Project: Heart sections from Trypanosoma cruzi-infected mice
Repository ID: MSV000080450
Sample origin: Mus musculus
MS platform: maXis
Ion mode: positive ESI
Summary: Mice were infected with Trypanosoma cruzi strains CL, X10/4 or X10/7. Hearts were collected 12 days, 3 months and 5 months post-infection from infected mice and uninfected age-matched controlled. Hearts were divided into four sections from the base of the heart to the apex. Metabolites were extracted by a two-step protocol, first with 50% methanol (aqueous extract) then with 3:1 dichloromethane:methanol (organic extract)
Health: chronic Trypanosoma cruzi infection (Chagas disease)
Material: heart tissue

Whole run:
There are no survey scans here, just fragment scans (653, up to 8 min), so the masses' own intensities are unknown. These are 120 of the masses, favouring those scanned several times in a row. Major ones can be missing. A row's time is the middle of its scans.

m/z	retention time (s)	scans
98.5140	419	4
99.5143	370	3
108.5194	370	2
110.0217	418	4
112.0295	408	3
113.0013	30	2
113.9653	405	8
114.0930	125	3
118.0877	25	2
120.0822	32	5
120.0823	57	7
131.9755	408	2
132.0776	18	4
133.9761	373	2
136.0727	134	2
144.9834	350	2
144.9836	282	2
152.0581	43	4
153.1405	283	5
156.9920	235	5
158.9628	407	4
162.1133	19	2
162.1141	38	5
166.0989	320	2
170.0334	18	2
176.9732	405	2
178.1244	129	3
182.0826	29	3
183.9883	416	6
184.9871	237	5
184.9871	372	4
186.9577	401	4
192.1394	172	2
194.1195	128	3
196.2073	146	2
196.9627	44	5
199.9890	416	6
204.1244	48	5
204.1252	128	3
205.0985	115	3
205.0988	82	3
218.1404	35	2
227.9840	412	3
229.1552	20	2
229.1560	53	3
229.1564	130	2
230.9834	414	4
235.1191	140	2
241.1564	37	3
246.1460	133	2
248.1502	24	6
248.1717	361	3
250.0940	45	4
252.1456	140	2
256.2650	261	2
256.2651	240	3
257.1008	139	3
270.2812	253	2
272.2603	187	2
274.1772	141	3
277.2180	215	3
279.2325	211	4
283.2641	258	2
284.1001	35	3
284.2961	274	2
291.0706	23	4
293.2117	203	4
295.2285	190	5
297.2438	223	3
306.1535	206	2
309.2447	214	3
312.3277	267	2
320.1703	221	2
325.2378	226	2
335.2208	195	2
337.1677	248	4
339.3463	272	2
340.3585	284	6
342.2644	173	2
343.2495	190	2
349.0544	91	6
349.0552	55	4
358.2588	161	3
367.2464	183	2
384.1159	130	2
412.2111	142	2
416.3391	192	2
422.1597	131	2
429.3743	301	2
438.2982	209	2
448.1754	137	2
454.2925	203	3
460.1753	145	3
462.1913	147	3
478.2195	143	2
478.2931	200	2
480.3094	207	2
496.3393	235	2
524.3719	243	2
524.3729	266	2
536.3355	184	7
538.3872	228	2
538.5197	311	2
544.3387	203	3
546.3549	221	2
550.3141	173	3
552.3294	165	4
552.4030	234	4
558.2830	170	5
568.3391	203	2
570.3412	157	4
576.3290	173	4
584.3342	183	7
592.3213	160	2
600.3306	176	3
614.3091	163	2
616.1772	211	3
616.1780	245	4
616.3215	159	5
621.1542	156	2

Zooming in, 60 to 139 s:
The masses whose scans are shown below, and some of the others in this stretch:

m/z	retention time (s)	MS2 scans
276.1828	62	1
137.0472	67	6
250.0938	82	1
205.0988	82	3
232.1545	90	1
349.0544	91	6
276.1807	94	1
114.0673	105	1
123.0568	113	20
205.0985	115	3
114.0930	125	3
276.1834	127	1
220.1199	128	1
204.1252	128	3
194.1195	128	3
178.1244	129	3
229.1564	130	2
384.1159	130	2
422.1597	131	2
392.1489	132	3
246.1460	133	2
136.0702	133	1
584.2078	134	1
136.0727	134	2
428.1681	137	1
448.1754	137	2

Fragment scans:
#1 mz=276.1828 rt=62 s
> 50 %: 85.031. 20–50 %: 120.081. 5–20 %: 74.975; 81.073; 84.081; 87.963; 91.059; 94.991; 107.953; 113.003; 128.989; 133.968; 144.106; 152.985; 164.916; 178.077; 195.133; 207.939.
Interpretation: Ion formula probably C13H26NO5+. This scan alone may not settle the call.
Annotated peaks: m/z 120.081 C8H10N+; m/z 85.031 C4H5O2+; m/z 84.081 C5H10N+; m/z 81.073 C6H9+

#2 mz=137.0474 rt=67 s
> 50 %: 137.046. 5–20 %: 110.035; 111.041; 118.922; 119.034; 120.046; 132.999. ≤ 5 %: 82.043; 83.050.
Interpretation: Composition C5H5N4O+; not identified further. This scan alone may not settle the call.

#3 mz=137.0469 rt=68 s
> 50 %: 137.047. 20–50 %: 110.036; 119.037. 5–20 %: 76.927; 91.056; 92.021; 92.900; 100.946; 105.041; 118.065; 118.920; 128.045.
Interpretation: Ion C5H5N4O+, likely [M+H]+ of C5H4N4O; structure open.

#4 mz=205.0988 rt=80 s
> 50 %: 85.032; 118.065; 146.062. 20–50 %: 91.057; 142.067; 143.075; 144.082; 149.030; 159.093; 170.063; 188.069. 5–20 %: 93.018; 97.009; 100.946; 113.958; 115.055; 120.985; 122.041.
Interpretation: Ion C11H13N2O2+, likely [M+H]+ of C11H12N2O2; structure open. Class: Indoles and derivatives.
Annotated peaks: m/z 170.063 C11H8NO+ (H2O + NH3 lost); m/z 159.093 C10H11N2+ (CH2O2 lost); m/z 146.062 C9H8NO+ (C2H5NO lost); m/z 144.082 C10H10N+ (CH3NO2 lost); m/z 142.067 C10H8N+ (CH5NO2 lost); m/z 118.065 C8H8N+ (C3H5NO2 lost); m/z 115.055 C9H7+ (C2H6N2O2 lost); m/z 91.057 C7H7+
Chance of each structure for C11H12N2O2 [M+H]+: Tryptophan, NC(Cc1c[nH]c2ccccc12)C(=O)O (0.26); not listed (0.74)

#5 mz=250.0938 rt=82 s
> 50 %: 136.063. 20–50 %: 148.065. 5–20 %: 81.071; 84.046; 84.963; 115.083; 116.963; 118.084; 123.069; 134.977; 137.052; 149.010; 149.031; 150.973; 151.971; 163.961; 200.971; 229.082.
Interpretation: Ion formula probably C10H12N5O3+.

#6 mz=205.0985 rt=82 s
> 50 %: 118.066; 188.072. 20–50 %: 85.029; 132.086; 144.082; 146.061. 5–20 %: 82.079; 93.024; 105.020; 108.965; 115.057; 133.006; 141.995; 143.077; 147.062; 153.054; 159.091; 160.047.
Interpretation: Ion C11H13N2O2+, likely [M+H]+ of C11H12N2O2; structure open. Class: Indoles and derivatives.
Annotated peaks: m/z 188.072 C11H10NO2+ (NH3 lost); m/z 146.061 C9H8NO+ (C2H5NO lost); m/z 144.082 C10H10N+ (CH3NO2 lost); m/z 118.066 C8H8N+ (C3H5NO2 lost); m/z 115.057 C9H7+ (C2H6N2O2 lost); m/z 85.029 C4H5O2+

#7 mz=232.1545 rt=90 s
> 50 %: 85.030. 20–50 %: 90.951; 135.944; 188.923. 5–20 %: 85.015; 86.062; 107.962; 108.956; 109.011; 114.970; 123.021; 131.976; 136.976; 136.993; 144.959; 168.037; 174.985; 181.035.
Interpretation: Ion formula probably C11H22NO4+. Some main peaks are unassigned, so the spectrum may be mixed.

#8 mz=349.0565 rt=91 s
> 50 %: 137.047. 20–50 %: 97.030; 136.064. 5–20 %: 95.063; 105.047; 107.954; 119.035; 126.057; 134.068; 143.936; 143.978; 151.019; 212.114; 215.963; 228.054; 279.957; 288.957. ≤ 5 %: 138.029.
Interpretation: [M+H]+ of C10H13N4O8P; best candidate, uncertain: Inosine-5'-monophosphate, O=c1nc[nH]c2c1ncn2C1OC(COP(=O)(O)O)C(O)C1O. Class: Purine nucleotides.
Annotated peaks: m/z 126.057 C6H8NO2+; m/z 97.030 C5H5O2+
Chance of each structure for C10H13N4O8P [M+H]+: Inosine-5'-monophosphate, O=c1nc[nH]c2c1ncn2C1OC(COP(=O)(O)O)C(O)C1O (0.56); inosine 3'-monophosphate, O=P(O)(O)OC1C(CO)OC(n2cnc3c(O)ncnc32)C1O (0.06); Inosine 2'-phosphate, O=c1nc[nH]c2c1ncn2C1OC(CO)C(O)C1OP(=O)(O)O (0.04); not listed (0.34)

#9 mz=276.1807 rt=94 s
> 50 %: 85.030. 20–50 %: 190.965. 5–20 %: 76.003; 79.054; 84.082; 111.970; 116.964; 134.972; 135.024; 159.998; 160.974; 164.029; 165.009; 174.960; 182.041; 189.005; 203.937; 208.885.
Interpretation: Ion formula probably C13H26NO5+. This scan alone may not settle the call.

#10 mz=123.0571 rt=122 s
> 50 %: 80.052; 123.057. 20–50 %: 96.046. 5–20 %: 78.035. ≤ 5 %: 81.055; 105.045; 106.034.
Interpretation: Mass differences fit HCN to 96.046, HNCO to 80.052. Low-mass fragments fit 80.052 C5H6N+.

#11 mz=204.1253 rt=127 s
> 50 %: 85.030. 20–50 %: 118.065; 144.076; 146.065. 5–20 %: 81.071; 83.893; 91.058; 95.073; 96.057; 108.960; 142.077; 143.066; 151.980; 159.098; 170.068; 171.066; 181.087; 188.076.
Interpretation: Composition C9H18NO4+; not identified further. This scan alone may not settle the call. Some main peaks are unassigned, so the spectrum may be mixed.

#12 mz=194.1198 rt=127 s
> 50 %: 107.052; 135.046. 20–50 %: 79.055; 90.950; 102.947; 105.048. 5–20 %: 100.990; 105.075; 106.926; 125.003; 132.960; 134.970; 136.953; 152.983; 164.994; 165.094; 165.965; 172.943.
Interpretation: Composition C11H16NO2+; not identified further. This scan alone may not settle the call.
Annotated peaks: m/z 165.094 C10H13O2+ (CH3N lost); m/z 135.046 C8H7O2+ (C3H9N lost); m/z 107.052 C7H7O+ (C4H9NO lost); m/z 79.055 C6H7+

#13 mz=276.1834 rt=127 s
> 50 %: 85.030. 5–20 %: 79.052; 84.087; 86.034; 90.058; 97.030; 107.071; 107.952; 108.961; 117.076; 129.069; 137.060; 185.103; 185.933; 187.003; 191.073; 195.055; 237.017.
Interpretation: Ion formula probably C13H26NO5+. This scan alone may not settle the call.

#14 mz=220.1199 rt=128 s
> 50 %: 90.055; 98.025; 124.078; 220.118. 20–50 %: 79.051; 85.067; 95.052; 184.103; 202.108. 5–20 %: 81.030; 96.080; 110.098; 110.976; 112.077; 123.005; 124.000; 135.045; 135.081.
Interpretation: [M+H]+ of C9H17NO5; best candidate, uncertain: pantothenic acid, CC(C)(CO)C(O)C(=O)NCCC(=O)O.
Annotated peaks: m/z 220.118 precursor; m/z 202.108 C9H16NO4+ (H2O lost); m/z 135.045 C8H7O2+; m/z 124.078 C7H10NO+; m/z 112.077 C6H10NO+; m/z 110.098 C7H12N+; m/z 98.025 C4H4NO2+; m/z 90.055 C3H8NO2+; m/z 85.067 C5H9O+
Chance of each structure for C9H17NO5 [M+H]+: pantothenic acid, CC(C)(CO)C(O)C(=O)NCCC(=O)O (0.56); 3-[(2,4-dihydroxy-4-methylpentanoyl)amino]propanoic acid, CC(C)(O)CC(O)C(=O)NCCC(=O)O (0.05); not listed (0.39)

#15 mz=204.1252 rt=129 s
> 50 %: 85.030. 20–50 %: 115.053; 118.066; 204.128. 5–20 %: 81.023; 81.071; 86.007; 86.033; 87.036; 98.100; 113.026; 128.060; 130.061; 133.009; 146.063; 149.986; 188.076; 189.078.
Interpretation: Composition C9H18NO4+; not identified further. This scan alone may not settle the call.
Annotated peaks: m/z 204.128 precursor; m/z 118.066 C8H8N+; m/z 85.030 C4H5O2+; m/z 81.071 C6H9+

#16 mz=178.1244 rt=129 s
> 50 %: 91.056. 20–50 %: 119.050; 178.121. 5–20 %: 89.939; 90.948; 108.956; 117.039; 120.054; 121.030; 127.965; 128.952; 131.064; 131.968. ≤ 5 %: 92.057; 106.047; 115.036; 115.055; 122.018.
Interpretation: Composition C11H16NO+; not identified further. This scan alone may not settle the call.
Annotated peaks: m/z 119.050 C8H7O+ (C3H9N lost); m/z 115.055 C9H7+; m/z 91.056 C7H7+ (C4H9NO lost)

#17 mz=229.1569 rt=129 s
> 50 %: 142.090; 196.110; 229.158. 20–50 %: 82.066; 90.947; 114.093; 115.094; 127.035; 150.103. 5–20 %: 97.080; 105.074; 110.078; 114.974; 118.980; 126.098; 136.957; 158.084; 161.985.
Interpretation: Formula candidates: C11H21N2O3+ 0.09. Low-mass fragments fit 142.090 C7H12NO2+.

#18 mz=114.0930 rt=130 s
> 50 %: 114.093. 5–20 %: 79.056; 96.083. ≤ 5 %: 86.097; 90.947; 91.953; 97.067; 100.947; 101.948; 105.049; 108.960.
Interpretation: Mass differences fit NH3 to 97.067, H2O to 96.083, H2O + NH3 to 79.056. Low-mass fragments fit 96.083 C6H10N+, 86.097 C5H12N+.

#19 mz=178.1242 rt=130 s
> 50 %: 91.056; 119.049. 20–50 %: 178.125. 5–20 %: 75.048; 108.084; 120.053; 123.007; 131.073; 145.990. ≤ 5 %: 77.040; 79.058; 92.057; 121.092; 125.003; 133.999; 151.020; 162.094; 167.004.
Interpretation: Ion C11H16NO+, likely [M+H]+ of C11H15NO; structure open. This scan alone may not settle the call.
Annotated peaks: m/z 178.125 precursor; m/z 162.094 C10H12NO+ (CH4 lost); m/z 119.049 C8H7O+ (C3H9N lost); m/z 108.084 C7H10N+ (C4H6O lost); m/z 91.056 C7H7+ (C4H9NO lost)
Chance of each structure for C11H15NO [M+H]+: Phenmetrazine, CC1NCCOC1c1ccccc1 (0.06); 3-amino-1-(3-methylphenyl)butan-1-one, Cc1cccc(C(=O)CC(C)N)c1 (0.04); not listed (0.90)

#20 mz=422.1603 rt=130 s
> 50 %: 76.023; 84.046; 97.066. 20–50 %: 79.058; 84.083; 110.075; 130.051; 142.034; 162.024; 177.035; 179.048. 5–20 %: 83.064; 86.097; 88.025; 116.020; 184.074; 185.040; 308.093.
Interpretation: Ion C16H28N3O8S+, likely [M+H]+ of C16H27N3O8S; structure open. Class: Carboxylic acids and derivatives.
Annotated peaks: m/z 179.048 C8H7N2O3+; m/z 162.024 C5H8NO3S+; m/z 142.034 C6H8NOS+; m/z 130.051 C5H8NO3+; m/z 97.066 C6H9O+; m/z 86.097 C5H12N+; m/z 84.083 C5H10N+; m/z 84.046 C4H6NO+; m/z 76.023 C2H6NS+

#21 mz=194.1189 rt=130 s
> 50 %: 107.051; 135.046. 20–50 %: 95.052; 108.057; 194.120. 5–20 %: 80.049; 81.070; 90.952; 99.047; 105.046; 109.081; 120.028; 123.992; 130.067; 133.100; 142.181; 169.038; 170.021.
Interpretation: Ion C11H16NO2+, likely [M+H]+ of C11H15NO2; structure open.
Annotated peaks: m/z 194.120 precursor; m/z 135.046 C8H7O2+ (C3H9N lost); m/z 130.067 C9H8N+; m/z 107.051 C7H7O+ (C4H9NO lost); m/z 81.070 C6H9+; m/z 80.049 C5H6N+

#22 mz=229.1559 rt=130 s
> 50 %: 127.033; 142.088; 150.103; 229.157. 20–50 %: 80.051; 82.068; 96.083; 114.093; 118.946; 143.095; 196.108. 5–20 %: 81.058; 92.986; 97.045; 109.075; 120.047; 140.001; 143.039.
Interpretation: Ion formula probably C11H21N2O3+. This scan alone may not settle the call.
Annotated peaks: m/z 229.157 precursor; m/z 142.088 C7H12NO2+ (C4H9NO lost); m/z 120.047 C7H6NO+; m/z 114.093 C6H12NO+; m/z 109.075 C6H9N2+; m/z 96.083 C6H10N+; m/z 82.068 C5H8N+; m/z 80.051 C5H6N+

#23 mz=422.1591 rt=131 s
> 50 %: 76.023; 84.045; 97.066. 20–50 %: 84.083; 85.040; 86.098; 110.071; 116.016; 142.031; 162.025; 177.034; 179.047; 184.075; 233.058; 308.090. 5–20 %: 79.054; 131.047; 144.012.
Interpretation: Ion C16H28N3O8S+, likely [M+H]+ of C16H27N3O8S; structure open. Class: Carboxylic acids and derivatives.
Annotated peaks: m/z 308.090 C13H14N3O6+; m/z 179.047 C8H7N2O3+; m/z 162.025 C5H8NO3S+; m/z 144.012 C5H6NO2S+; m/z 131.047 C4H7N2O3+; m/z 110.071 C5H8N3+; m/z 97.066 C6H9O+; m/z 86.098 C5H12N+; m/z 85.040 C3H5N2O+; m/z 84.083 C5H10N+; m/z 84.045 C4H6NO+; m/z 79.054 C6H7+; m/z 76.023 C2H6NS+

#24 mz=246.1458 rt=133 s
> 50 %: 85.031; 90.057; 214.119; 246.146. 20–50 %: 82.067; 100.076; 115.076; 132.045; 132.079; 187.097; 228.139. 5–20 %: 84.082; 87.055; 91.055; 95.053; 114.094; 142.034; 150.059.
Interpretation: Formula candidates: C10H20N3O4+ 0.82. The first would be C10H19N3O4 as [M+H]+. If C10H20N3O4+: fragment formulas: 228.139 C10H18N3O3+, 214.119 C9H16N3O3+, 132.079 C4H10N3O2+, 132.045 C8H6NO+, 115.076 C6H11O2+, 114.094 C6H12NO+, 100.076 C5H10NO+, 91.055 C7H7+, 90.057 C3H8NO2+, 87.055 C3H7N2O+, 85.031 C4H5O2+, 84.082 C5H10N+, 82.067 C5H8N+. Mass differences fit H2O to 228.139.

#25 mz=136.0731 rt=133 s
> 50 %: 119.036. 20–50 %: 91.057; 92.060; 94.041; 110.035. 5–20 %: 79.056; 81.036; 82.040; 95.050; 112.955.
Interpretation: Composition C6H11NNaO+; not identified further. Another ion of the same compound would help confirm this.

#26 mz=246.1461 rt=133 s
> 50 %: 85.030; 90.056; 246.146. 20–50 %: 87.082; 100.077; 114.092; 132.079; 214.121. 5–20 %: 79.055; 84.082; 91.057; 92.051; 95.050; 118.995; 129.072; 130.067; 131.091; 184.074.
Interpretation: Formula candidates: C10H20N3O4+ 0.19. Mass differences fit CH4O to 214.121. Low-mass fragments fit 90.056 C3H8NO2+, 84.082 C5H10N+.

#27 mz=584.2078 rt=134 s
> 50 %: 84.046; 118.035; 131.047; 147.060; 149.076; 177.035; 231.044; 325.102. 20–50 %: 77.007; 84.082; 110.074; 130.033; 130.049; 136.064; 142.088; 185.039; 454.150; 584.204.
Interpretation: Ion C21H38N5O10S2+, likely [M+H]+ of C21H37N5O10S2; structure open.
Annotated peaks: m/z 149.076 C5H13N2OS+; m/z 147.060 C5H11N2OS+; m/z 142.088 C7H12NO2+; m/z 136.064 C5H6N5+; m/z 131.047 C4H7N2O3+; m/z 130.033 C5H8NOS+; m/z 118.035 C4H8NOS+; m/z 84.082 C5H10N+; m/z 84.046 C4H6NO+; m/z 77.007 C2H5OS+
Chance of each structure for C21H37N5O10S2 [M+H]+: CC(C)(CO)C(O)C(=O)NCCC(=O)NCCSSCC(NC(=O)CCC(N)C(=O)O)C(=O)NCC(=O)O (in silico) (0.20); not listed (0.80)

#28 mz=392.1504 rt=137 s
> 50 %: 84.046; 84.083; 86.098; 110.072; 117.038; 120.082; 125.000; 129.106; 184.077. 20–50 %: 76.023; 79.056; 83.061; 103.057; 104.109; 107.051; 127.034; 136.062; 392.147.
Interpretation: Low-mass fragments fit 104.109 C5H14NO+, 86.098 C5H12N+, 84.083 C5H10N+, 84.046 C4H6NO+, 79.056 C6H7+.

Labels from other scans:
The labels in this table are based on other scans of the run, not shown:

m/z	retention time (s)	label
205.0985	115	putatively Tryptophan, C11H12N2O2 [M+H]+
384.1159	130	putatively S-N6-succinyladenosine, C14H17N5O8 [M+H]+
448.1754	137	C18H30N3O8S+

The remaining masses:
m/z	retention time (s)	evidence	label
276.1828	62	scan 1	tentatively C13H26NO5+
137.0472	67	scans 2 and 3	probably C5H4N4O [M+H]+
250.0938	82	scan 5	tentatively C10H12N5O3+
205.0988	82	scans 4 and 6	probably C11H12N2O2 [M+H]+
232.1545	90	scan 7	tentatively C11H22NO4+ (the spectrum may be mixed)
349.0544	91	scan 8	tentatively Inosine-5'-monophosphate, C10H13N4O8P [M+H]+
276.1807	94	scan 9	tentatively C13H26NO5+
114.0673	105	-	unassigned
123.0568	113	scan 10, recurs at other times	unassigned (perhaps background, or a peak's tail)
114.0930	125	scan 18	unassigned
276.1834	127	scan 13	tentatively C13H26NO5+
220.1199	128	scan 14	tentatively pantothenic acid, C9H17NO5 [M+H]+
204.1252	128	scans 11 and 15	probably C9H18NO4+ (the spectrum may be mixed)
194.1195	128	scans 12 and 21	probably C11H15NO2 [M+H]+
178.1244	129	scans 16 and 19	probably C11H15NO [M+H]+
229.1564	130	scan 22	tentatively C11H21N2O3+
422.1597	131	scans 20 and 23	probably C16H27N3O8S [M+H]+
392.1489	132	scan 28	unassigned
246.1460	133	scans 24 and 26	unassigned
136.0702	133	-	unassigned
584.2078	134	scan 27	probably C21H37N5O10S2 [M+H]+
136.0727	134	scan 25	probably C6H11NNaO+
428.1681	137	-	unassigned